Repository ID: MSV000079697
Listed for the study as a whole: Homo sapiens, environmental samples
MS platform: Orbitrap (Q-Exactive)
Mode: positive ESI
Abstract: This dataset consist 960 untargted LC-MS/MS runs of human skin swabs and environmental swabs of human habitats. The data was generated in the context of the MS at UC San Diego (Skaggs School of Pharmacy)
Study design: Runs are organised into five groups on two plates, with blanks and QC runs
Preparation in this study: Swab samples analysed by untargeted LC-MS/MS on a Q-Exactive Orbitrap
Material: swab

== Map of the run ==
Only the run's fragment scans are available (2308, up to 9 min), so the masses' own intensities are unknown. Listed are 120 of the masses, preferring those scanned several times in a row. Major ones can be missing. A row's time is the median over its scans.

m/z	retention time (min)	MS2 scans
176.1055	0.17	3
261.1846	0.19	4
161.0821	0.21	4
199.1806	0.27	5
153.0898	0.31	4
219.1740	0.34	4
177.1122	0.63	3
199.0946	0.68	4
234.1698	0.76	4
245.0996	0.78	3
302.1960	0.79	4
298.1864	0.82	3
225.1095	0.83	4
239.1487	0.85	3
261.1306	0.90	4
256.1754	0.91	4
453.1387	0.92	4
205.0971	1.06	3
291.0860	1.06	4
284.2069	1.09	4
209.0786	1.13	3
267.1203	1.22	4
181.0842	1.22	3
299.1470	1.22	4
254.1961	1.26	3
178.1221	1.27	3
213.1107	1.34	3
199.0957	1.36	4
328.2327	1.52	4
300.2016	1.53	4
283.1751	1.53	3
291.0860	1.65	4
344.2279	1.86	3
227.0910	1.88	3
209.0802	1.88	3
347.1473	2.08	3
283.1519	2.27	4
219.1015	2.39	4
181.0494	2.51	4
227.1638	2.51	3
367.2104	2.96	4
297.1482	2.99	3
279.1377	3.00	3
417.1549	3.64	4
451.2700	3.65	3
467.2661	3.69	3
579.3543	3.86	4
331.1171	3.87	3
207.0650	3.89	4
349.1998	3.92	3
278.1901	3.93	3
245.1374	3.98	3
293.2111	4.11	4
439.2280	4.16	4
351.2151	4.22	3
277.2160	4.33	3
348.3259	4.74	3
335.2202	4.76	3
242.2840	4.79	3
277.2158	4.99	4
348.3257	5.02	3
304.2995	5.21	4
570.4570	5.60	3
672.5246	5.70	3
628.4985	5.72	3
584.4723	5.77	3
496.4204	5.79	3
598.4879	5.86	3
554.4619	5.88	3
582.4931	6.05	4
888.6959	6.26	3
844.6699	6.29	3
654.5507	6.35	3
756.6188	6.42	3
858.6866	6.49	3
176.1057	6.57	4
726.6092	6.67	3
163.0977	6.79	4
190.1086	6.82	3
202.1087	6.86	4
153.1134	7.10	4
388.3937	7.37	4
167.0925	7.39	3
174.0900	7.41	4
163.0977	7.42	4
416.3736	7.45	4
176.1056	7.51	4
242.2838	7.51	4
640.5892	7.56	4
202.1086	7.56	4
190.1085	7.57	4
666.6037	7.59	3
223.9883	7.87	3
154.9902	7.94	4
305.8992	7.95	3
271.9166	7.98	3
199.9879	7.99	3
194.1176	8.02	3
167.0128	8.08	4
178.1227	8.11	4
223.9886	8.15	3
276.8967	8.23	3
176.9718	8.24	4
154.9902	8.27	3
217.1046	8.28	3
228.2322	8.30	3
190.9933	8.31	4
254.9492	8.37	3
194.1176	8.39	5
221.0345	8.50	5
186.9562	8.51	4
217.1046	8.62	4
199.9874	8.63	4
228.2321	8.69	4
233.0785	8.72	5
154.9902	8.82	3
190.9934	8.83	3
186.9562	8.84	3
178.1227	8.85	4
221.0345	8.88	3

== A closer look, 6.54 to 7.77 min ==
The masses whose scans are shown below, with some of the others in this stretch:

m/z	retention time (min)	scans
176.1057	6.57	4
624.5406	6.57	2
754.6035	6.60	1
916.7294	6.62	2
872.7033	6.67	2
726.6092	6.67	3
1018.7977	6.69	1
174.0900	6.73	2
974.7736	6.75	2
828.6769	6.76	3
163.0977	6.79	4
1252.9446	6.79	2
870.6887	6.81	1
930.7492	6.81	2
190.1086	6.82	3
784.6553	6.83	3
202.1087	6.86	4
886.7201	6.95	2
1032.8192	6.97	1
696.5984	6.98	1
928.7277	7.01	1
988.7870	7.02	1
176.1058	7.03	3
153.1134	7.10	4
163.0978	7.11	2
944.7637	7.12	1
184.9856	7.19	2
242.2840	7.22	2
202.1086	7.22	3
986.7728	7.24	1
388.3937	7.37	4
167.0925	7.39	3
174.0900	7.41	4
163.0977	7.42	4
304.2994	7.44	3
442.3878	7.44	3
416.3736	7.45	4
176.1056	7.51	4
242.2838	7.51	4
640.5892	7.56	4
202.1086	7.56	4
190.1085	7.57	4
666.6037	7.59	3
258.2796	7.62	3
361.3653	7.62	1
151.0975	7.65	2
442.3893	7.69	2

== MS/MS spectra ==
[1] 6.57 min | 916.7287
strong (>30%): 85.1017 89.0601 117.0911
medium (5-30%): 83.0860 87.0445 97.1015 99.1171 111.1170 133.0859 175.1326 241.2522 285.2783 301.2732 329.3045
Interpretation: Small ions: 117.0911 C6H13O2+, 111.1170 C8H15+, 97.1015 C7H13+, 89.0601 C4H9O2+, 85.1017 C6H13+.

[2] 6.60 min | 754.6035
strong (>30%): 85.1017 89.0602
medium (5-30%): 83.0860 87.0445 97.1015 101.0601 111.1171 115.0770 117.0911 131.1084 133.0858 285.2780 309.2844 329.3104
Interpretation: Ion formula probably C40H84NO11+. Estimated probability 0.58.

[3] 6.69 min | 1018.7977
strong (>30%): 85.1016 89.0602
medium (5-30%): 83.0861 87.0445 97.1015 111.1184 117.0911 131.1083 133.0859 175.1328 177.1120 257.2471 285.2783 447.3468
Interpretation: Likely formula C53H108O16 ([M+NH4]+, ion C53H112NO16+). Estimated probability 0.73.

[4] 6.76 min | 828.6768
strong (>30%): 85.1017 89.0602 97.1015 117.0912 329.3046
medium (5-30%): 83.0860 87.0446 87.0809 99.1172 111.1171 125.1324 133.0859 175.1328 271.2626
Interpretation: Likely formula C44H90O12 ([M+NH4]+, ion C44H94NO12+). Estimated probability 0.71.

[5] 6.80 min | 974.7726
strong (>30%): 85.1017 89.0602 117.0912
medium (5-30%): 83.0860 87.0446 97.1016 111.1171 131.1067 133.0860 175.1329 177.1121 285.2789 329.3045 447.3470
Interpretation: Small ions: 117.0912 C6H13O2+, 97.1016 C7H13+, 89.0602 C4H9O2+, 87.0446 C4H7O2+, 85.1017 C6H13+.

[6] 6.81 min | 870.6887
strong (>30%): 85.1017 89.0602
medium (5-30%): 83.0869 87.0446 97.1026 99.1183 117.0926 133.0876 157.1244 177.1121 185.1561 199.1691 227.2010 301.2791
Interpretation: Small ions: 89.0602 C4H9O2+, 87.0446 C4H7O2+, 85.1017 C6H13+.

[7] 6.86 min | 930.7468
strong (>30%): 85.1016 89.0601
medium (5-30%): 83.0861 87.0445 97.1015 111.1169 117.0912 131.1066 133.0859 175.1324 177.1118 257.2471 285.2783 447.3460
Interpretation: Ion formula probably C49H104NO14+. Estimated probability 0.81.

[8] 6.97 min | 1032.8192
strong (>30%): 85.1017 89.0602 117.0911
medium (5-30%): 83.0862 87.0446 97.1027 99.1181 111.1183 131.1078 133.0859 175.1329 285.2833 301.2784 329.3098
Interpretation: Ion formula probably C54H114NO16+. Estimated probability 0.58.

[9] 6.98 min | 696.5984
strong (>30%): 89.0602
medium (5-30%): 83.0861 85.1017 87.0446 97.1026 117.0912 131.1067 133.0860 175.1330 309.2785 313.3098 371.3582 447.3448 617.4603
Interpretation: Likely formula C38H78O9 ([M+NH4]+, ion C38H82NO9+). A better scan would help confirm this. Estimated probability 0.81.
Possible structures for C38H78O9 [M+NH4]+ (probability): CCCCCCCCCCCCCCOCC(C)OCC(C)OCC(C)OCC(C)OCC(C)OCC(C)OCC(C)OCC(C)O (in silico): 15%; not listed: 85%

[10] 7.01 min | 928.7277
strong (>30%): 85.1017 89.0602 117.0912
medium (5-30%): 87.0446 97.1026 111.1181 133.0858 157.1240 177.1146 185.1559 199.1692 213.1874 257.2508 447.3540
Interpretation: Small ions: 117.0912 C6H13O2+, 89.0602 C4H9O2+, 87.0446 C4H7O2+, 85.1017 C6H13+.

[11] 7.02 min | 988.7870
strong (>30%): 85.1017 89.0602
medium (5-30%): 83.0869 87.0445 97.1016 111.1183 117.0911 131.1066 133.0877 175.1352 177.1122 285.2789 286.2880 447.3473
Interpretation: Small ions: 131.1066 C7H15O2+, 117.0911 C6H13O2+, 89.0602 C4H9O2+, 87.0445 C4H7O2+, 85.1017 C6H13+.

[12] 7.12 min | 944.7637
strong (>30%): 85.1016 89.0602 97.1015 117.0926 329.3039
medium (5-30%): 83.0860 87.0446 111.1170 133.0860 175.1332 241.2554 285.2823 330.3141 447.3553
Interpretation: Small ions: 111.1170 C8H15+, 97.1015 C7H13+, 89.0602 C4H9O2+, 85.1016 C6H13+, 83.0860 C6H11+.

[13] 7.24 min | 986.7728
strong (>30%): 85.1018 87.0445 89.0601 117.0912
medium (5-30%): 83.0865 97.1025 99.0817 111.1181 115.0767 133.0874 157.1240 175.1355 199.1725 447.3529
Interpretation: Small ions: 117.0912 C6H13O2+, 89.0601 C4H9O2+, 87.0445 C4H7O2+, 85.1018 C6H13+.

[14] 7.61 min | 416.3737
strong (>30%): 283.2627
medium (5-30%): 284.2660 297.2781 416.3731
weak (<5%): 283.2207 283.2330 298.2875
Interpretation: Ion formula probably C24H50NO4+. Estimated probability 0.71.

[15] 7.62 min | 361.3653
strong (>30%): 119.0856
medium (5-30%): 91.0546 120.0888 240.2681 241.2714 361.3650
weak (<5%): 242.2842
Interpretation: Ion formula probably C25H46N+. Estimated probability 0.90. Likely class: Benzene and substituted derivatives. What was isolated is the M+1 isotope of that ion.

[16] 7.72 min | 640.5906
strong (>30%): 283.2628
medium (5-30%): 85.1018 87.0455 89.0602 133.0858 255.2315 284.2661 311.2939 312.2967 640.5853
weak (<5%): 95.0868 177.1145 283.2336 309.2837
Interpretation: Ion formula probably C39H78NO5+.

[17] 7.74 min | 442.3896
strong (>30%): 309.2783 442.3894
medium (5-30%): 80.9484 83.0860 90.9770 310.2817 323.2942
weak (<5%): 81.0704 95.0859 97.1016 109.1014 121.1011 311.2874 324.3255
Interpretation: Small ions: 83.0860 C6H11+. Formula candidates: C26H52NO4+, score 0.69.

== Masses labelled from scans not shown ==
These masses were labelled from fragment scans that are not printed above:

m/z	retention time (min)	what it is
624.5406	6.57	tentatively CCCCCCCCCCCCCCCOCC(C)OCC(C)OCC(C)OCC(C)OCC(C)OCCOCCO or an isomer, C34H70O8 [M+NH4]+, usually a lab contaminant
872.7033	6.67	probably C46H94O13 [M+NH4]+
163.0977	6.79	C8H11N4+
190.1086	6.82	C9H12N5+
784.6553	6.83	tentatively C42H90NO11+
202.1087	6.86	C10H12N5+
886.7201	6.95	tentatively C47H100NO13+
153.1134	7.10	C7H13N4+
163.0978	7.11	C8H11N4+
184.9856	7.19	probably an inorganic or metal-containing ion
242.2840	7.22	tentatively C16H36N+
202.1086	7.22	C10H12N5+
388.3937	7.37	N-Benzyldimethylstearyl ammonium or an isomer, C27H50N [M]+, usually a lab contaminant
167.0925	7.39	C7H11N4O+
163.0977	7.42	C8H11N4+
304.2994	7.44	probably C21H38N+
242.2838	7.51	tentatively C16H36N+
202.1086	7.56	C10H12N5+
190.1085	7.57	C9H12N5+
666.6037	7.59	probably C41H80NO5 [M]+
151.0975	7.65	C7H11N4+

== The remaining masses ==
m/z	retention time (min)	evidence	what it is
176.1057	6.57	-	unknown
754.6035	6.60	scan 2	tentatively C40H84NO11+
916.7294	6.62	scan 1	unknown
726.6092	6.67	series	probably an ethoxylated polymer, in a series 44.026 Da apart in neutral mass
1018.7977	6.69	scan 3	probably C53H108O16 [M+NH4]+
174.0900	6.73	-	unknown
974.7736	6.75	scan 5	unknown
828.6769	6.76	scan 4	probably C44H90O12 [M+NH4]+
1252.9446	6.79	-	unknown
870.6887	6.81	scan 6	unknown
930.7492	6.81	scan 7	tentatively C49H104NO14+
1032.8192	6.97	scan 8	tentatively C54H114NO16+
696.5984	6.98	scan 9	probably C38H78O9 [M+NH4]+
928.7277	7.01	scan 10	unknown
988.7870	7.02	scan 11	unknown
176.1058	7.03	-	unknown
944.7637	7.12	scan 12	unknown
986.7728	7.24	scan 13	unknown
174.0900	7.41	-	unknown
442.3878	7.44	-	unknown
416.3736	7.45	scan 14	tentatively C24H50NO4+
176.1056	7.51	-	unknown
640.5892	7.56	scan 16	tentatively C39H78NO5+
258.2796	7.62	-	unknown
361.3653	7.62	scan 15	perhaps an isotope peak of C25H46N+
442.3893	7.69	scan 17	unknown